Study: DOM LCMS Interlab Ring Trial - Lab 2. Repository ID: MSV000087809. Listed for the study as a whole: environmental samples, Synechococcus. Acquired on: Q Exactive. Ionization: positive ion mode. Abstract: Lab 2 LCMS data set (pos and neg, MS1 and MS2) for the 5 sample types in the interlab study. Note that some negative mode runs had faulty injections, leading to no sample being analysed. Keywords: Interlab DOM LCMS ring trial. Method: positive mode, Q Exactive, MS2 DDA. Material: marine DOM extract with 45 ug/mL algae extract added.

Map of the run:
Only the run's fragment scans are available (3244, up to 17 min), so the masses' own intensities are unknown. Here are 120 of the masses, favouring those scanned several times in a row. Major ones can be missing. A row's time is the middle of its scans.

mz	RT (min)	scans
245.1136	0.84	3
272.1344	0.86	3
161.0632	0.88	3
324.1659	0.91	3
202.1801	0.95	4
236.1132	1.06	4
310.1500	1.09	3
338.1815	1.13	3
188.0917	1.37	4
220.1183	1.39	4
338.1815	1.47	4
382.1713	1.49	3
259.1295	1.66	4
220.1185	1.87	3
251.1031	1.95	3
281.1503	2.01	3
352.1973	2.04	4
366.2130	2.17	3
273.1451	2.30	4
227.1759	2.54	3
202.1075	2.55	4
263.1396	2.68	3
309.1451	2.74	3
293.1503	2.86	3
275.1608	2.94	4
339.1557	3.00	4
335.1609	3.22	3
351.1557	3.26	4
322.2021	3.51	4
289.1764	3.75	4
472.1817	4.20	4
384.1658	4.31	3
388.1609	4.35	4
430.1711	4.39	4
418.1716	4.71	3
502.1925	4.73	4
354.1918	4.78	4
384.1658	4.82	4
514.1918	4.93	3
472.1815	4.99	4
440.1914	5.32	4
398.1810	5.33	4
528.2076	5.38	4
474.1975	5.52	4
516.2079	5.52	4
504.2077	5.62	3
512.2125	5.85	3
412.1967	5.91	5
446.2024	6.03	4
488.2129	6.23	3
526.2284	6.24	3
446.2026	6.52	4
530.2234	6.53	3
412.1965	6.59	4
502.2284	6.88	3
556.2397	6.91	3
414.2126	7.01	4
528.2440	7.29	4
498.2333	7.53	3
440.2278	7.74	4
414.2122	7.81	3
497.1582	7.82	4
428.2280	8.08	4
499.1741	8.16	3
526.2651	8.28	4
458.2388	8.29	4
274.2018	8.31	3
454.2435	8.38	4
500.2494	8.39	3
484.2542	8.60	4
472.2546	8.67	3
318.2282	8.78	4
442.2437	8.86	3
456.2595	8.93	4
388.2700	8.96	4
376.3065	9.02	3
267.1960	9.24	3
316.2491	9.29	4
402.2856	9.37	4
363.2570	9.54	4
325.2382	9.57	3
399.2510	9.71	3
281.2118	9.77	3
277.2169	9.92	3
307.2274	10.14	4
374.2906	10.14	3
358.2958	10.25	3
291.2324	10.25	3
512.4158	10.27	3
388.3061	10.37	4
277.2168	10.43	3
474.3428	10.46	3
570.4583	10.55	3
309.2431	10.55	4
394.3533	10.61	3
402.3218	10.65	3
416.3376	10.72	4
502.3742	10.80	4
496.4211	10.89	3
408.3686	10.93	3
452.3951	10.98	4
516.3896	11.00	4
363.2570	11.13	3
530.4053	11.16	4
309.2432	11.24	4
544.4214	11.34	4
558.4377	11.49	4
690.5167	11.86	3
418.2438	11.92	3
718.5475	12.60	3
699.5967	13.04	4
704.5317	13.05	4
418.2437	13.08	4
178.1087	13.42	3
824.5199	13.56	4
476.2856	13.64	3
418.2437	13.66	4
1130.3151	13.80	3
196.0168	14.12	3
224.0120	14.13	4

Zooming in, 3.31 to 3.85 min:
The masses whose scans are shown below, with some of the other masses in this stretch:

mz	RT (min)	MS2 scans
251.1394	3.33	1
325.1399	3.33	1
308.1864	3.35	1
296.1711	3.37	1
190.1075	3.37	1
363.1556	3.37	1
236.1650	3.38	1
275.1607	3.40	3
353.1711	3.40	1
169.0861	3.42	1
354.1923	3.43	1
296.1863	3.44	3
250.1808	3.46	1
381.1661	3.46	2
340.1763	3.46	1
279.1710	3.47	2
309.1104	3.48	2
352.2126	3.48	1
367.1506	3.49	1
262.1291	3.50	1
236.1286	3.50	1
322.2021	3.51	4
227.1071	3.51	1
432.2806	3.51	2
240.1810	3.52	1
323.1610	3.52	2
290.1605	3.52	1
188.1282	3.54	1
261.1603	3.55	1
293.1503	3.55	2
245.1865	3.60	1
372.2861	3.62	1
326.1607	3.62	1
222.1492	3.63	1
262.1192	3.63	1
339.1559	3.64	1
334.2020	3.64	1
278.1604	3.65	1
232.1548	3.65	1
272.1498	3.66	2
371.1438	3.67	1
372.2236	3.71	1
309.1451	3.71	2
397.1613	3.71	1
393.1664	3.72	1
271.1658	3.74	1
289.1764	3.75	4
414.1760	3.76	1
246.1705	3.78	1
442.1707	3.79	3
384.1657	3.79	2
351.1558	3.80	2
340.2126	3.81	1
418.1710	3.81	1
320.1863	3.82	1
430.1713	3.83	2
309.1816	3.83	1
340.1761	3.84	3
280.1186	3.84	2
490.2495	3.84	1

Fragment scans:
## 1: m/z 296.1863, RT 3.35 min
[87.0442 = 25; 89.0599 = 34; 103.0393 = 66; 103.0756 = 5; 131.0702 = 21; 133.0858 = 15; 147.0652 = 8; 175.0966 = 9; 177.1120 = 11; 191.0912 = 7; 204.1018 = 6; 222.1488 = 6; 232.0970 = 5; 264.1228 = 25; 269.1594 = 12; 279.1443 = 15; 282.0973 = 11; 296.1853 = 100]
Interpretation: Assigned ions: 175.0966 C8H15O4+, 131.0702 C6H11O3+, 103.0393 C4H7O3+, 87.0442 C4H7O2+. Composition C16H26NO4+; not identified further.

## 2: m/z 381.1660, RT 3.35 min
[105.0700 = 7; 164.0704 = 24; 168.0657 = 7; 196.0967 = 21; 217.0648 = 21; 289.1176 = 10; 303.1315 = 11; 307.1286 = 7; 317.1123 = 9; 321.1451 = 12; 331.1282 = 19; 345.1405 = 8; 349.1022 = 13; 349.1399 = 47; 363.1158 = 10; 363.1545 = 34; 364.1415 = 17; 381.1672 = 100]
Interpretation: Assigned ions: 363.1545 C18H23N2O6+, 349.1399 C17H21N2O6+, 331.1282 C17H19N2O5+, 217.0648 C16H9O+, 196.0967 C10H14NO3+, 164.0704 C9H10NO2+. Composition C18H25N2O7+; not identified further.

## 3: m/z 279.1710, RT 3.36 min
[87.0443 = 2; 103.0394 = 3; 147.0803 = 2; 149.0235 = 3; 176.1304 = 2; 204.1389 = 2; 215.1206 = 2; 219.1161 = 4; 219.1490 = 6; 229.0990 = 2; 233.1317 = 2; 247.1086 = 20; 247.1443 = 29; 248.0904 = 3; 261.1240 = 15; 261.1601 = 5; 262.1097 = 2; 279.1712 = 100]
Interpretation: Assigned product ions: 261.1601 C15H21N2O2+, 247.1443 C14H19N2O2+, 219.1490 C13H19N2O+, 103.0394 C4H7O3+. Tentative composition C15H23N2O3+.

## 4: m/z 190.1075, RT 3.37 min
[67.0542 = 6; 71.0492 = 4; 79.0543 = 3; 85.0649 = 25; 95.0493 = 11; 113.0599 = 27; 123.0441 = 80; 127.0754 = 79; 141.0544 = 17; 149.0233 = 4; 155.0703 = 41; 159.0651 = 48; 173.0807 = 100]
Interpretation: Fragment formulas: 173.0807 C8H13O4+, 123.0441 C7H7O2+. Ion C8H16NO4+, likely [M+NH4]+ of C8H12O4; structure open.
Possible structures for C8H12O4 [M+NH4]+ (probability):
methyl 5,5-dimethyl-2-oxooxolane-3-carboxylate, COC(=O)C1CC(C)(C)OC1=O (13%)
methyl (2R,3R)-2,3-dimethyl-5-oxooxolane-2-carboxylate, COC(=O)C1(C)OC(=O)CC1C (3%)
other (84%)

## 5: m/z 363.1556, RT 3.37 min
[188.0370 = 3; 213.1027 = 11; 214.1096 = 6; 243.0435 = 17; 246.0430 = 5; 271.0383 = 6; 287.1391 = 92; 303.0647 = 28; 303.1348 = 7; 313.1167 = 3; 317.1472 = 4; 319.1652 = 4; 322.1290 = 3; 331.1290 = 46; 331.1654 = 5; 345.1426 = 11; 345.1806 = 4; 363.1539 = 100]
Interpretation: Peaks explained: 331.1290 C17H19N2O5+, 303.1348 C16H19N2O4+, 287.1391 C16H19N2O3+, 213.1027 C13H13N2O+. Ion C18H23N2O6+, likely [M+H]+ of C18H22N2O6; structure open.

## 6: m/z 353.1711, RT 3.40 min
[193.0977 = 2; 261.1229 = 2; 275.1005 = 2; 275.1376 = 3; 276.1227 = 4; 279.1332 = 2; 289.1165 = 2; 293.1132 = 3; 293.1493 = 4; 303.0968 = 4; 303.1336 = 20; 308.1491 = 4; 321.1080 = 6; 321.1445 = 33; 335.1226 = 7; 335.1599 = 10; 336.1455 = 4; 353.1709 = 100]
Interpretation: Tentative composition C17H25N2O6+. Another ion of the same compound would help confirm this.

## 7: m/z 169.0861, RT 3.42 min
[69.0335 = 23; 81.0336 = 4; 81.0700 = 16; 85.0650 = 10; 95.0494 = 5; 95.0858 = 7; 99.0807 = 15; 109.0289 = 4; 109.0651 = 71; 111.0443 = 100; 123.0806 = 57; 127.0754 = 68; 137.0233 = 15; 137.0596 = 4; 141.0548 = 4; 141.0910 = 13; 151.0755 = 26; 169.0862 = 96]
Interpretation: Fragment formulas: 151.0755 C9H11O2+, 127.0754 C7H11O2+, 111.0443 C6H7O2+, 109.0651 C7H9O+. Composition C9H13O3+; not identified further.
Possible structures for C9H12O3 [M+H]+ (probability):
3-methyl-2-(3-oxobutyl)-2H-furan-5-one, CC(=O)CCC1OC(=O)C=C1C (18%)
Epoxyoxophorone, CC1(C)CC(=O)C2OC2(C)C1=O (4%)
2-(3-oxobutyl)cyclopentane-1,3-dione, CC(=O)CCC1C(=O)CCC1=O (3%)
CC(=O)CCC1=C(C)COC1=O (in silico) (3%)
other (72%)

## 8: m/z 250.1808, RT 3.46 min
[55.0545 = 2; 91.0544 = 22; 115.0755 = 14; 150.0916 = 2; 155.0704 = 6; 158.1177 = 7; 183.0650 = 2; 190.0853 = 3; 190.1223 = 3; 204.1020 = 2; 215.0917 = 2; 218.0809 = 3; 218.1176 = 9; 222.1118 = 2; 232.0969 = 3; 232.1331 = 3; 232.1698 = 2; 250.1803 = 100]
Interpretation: Tentative composition C15H24NO2+. Another ion of the same compound would help confirm this.

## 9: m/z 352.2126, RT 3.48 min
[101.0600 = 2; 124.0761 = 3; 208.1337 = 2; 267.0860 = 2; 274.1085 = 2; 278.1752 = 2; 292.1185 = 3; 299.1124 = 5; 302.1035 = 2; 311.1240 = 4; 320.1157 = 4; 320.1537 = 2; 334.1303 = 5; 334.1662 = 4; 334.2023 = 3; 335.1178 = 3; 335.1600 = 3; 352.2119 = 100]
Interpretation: Fragment formulas: 334.2023 C19H28NO4+, 278.1752 C16H24NO3+, 124.0761 C7H10NO+. Tentative composition C19H30NO5+.

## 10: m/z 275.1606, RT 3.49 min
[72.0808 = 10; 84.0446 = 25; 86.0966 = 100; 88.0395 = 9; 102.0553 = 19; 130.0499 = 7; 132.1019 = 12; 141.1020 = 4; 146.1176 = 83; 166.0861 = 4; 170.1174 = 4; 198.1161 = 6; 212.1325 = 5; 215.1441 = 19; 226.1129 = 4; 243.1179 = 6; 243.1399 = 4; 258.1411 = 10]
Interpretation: Peaks explained: 146.1176 C7H16NO2+, 86.0966 C5H12N+. Ion C12H23N2O5+, likely [M+H]+ of C12H22N2O5; structure open.

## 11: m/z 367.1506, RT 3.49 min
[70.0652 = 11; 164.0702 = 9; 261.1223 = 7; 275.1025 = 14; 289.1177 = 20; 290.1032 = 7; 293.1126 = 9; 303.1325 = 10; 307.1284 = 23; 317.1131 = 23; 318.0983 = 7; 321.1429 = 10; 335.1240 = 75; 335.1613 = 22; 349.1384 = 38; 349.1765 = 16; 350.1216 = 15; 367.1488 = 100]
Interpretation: Fragment formulas: 349.1384 C17H21N2O6+, 335.1240 C16H19N2O6+, 317.1131 C16H17N2O5+. Tentative composition C17H23N2O7+.

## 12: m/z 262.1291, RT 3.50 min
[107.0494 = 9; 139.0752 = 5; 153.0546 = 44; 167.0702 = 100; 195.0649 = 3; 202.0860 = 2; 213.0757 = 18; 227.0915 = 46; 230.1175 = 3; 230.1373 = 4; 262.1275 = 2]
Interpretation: Fragments: 227.0915 C11H15O5+, 213.0757 C10H13O5+, 167.0702 C9H11O3+, 153.0546 C8H9O3+, 139.0752 C8H11O2+, 107.0494 C7H7O+. Ion C11H20NO6+, likely [M+NH4]+ of C11H16O6; structure open.

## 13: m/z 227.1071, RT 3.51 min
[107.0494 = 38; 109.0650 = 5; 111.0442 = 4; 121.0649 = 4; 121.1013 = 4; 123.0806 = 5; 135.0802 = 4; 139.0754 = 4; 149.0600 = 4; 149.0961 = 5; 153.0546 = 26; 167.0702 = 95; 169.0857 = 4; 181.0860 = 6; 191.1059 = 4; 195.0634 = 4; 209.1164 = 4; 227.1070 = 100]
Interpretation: Tentative composition C15H15O2+. The call may need more than this one scan.

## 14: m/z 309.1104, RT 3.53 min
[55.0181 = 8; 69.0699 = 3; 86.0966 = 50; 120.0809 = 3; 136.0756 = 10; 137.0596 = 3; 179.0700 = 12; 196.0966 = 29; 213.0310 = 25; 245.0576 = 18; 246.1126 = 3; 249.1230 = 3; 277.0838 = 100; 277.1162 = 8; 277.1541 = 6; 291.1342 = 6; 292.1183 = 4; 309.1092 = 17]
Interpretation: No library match. No confident formula. Mass differences fit CH4O to 277.0838. Low-mass fragments fit 136.0756 C8H10NO+, 86.0966 C5H12N+, 55.0181 C3H3O+. Often a marker: 86.0966 (leucine or isoleucine immonium); isomers are possible.

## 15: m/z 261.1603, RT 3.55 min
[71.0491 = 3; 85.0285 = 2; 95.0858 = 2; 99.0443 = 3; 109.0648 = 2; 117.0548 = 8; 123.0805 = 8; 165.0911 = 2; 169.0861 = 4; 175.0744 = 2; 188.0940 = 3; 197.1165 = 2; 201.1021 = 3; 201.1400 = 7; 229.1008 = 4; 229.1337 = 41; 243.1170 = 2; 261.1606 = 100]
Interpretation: Fragment formulas: 229.1337 C14H17N2O+, 201.1021 C12H13N2O+, 71.0491 C4H7O+. Ion C15H21N2O2+, likely [M+H]+ of C15H20N2O2; structure open.
Possible structures for C15H20N2O2 [M+H]+ (probability):
COC1(OC)CCCN2CC(c3ccccc3)N=C21 (13%)
other (87%)

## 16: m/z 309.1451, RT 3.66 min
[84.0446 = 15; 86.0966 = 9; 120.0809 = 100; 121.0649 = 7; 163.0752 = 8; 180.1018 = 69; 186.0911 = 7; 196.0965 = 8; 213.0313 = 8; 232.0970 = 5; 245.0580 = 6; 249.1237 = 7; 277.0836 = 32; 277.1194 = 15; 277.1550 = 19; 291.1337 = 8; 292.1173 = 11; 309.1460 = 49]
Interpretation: Assigned ions: 180.1018 C10H14NO2+, 120.0809 C8H10N+. Ion C15H21N2O5+, likely [M+H]+ of C15H20N2O5; structure open.

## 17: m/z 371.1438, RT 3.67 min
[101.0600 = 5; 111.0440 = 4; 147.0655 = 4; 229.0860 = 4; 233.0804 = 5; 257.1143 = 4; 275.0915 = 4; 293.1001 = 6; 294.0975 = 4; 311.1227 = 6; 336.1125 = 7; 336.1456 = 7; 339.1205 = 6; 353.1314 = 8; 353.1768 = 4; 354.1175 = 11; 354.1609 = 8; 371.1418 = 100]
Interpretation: Ion C14H24N2NaO8+, likely [M+Na]+ of C14H24N2O8; structure open. Another ion of the same compound would help confirm this.

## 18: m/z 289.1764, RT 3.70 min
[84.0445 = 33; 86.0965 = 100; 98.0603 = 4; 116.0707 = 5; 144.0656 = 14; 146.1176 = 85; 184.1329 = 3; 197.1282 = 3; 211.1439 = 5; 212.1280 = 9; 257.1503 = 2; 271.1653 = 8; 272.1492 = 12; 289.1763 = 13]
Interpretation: Fragment formulas: 272.1492 C13H22NO5+, 212.1280 C11H18NO3+, 146.1176 C7H16NO2+, 144.0656 C6H10NO3+, 86.0965 C5H12N+, 84.0445 C4H6NO+. Ion C13H25N2O5+, likely [M+H]+ of C13H24N2O5; structure open.
Possible structures for C13H24N2O5 [M+H]+ (probability):
COC(=O)C(N)CCC(=O)NC(CC(C)C)C(=O)OC (in silico) (13%)
other (87%)

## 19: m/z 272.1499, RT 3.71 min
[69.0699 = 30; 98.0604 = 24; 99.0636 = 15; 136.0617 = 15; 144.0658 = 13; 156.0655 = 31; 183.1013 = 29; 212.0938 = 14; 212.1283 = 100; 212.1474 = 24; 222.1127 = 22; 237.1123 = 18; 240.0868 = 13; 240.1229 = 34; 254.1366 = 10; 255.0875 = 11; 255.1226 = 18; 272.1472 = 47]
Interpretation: Assigned product ions: 240.1229 C12H18NO4+, 212.1283 C11H18NO3+, 156.0655 C7H10NO3+. Composition C13H22NO5+; not identified further.

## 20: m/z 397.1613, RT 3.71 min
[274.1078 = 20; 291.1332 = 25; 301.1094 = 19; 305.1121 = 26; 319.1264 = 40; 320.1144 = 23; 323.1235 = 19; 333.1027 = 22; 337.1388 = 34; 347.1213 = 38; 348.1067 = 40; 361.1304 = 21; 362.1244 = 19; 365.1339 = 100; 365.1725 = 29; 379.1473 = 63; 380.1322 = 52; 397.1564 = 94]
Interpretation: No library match. No confident formula. Mass differences fit CH4O to 365.1339, H2O + NH3 to 362.1244, C2H4O2 to 337.1388.

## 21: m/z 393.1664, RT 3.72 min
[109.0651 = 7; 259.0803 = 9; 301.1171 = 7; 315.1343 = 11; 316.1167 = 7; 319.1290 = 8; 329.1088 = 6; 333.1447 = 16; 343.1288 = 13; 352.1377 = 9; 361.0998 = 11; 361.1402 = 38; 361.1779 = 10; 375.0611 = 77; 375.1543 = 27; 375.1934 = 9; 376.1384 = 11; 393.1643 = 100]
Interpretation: Assigned product ions: 375.1543 C19H23N2O6+, 361.1402 C18H21N2O6+, 343.1288 C18H19N2O5+, 333.1447 C17H21N2O5+. Tentative composition C19H25N2O7+.

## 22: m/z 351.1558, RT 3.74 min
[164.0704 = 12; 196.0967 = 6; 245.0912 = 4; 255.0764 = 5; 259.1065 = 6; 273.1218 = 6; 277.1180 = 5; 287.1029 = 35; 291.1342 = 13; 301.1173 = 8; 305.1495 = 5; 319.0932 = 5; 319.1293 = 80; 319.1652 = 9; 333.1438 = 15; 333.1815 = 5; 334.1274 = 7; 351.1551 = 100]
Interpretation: Assigned product ions: 333.1438 C17H21N2O5+, 319.1293 C16H19N2O5+, 291.1342 C15H19N2O4+, 287.1029 C15H15N2O4+. Composition C17H23N2O6+; not identified further.

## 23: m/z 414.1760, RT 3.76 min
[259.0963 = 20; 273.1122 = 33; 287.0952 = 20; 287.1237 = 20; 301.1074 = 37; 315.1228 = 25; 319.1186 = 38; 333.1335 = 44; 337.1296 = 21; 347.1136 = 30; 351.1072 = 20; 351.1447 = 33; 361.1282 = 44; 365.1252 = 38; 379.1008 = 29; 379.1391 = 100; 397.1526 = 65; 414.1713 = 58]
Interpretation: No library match. No confident formula. Mass differences fit H2O + NH3 to 379.1391.

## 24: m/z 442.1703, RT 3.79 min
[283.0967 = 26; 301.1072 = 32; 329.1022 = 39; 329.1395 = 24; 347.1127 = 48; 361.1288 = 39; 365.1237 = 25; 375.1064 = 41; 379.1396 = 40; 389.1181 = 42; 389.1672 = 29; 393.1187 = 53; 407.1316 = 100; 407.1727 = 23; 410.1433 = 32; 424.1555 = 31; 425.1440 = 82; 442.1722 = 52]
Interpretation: Peaks explained: 425.1440 C20H25O10+, 393.1187 C19H21O9+, 347.1127 C18H19O7+. Composition C20H28NO10+; not identified further.

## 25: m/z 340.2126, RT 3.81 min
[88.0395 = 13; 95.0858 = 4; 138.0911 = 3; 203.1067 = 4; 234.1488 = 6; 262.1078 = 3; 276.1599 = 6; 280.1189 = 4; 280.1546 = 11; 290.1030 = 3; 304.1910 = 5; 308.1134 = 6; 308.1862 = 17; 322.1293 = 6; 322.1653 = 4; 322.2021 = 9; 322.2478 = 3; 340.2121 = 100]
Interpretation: Fragments: 308.1862 C17H26NO4+, 88.0395 C3H6NO2+. Tentative composition C18H30NO5+.

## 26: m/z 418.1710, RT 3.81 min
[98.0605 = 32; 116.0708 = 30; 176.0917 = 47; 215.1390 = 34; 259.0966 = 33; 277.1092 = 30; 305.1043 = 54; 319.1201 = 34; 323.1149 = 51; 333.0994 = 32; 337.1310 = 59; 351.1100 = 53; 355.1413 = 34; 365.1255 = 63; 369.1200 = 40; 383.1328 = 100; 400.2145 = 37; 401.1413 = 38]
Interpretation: Composition C18H28NO10+; not identified further. This scan alone may not settle the call.

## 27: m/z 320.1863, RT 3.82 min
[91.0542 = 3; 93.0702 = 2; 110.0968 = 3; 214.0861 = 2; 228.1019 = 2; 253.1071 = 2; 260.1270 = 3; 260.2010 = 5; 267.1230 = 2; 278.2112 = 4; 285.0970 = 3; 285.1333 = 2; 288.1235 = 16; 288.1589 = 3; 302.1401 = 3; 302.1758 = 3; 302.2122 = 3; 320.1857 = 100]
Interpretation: Assigned product ions: 302.1758 C18H24NO3+, 288.1589 C17H22NO3+. Tentative composition C18H26NO4+.

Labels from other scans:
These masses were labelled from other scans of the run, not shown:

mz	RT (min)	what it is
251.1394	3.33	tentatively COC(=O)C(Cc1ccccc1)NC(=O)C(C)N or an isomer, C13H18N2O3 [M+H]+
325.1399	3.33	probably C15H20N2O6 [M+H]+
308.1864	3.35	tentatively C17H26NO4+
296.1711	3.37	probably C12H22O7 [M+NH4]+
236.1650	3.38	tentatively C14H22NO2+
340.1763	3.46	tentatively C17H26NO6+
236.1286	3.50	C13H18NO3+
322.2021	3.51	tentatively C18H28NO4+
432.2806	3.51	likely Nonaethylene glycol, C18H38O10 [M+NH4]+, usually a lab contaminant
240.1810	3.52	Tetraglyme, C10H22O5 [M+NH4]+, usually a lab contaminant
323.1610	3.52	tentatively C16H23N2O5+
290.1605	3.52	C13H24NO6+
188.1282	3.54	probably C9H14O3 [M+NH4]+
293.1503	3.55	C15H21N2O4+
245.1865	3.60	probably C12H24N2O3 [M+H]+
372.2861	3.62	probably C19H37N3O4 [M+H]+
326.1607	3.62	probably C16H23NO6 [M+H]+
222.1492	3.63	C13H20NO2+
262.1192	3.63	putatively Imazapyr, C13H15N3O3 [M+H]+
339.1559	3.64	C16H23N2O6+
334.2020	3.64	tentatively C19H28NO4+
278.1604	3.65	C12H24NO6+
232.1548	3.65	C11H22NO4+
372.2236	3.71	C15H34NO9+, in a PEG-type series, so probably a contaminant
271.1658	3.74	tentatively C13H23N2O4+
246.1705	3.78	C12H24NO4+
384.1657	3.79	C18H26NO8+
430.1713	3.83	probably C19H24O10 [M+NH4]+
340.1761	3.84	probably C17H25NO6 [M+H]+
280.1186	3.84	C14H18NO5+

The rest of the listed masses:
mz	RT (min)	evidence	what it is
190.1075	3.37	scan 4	probably C8H12O4 [M+NH4]+
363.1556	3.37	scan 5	probably C18H22N2O6 [M+H]+
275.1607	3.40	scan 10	probably C12H22N2O5 [M+H]+
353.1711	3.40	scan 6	tentatively C17H25N2O6+
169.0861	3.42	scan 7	C9H13O3+
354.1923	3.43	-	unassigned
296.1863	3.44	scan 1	C16H26NO4+
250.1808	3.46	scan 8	tentatively C15H24NO2+
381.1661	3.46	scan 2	C18H25N2O7+
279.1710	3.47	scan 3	tentatively C15H23N2O3+
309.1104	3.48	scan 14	unassigned
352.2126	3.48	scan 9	tentatively C19H30NO5+
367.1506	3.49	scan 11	tentatively C17H23N2O7+
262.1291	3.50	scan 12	probably C11H16O6 [M+NH4]+
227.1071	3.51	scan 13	tentatively C15H15O2+
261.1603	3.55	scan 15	probably C15H20N2O2 [M+H]+
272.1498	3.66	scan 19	C13H22NO5+
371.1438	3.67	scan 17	probably C14H24N2O8 [M+Na]+
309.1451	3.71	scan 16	probably C15H20N2O5 [M+H]+
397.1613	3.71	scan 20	unassigned
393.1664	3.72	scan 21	tentatively C19H25N2O7+
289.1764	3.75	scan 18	probably C13H24N2O5 [M+H]+
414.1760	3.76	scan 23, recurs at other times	unassigned (perhaps background, or a peak's tail)
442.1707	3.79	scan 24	C20H28NO10+
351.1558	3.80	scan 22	C17H23N2O6+
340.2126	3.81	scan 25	tentatively C18H30NO5+
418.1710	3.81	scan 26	probably C18H28NO10+
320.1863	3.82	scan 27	tentatively C18H26NO4+
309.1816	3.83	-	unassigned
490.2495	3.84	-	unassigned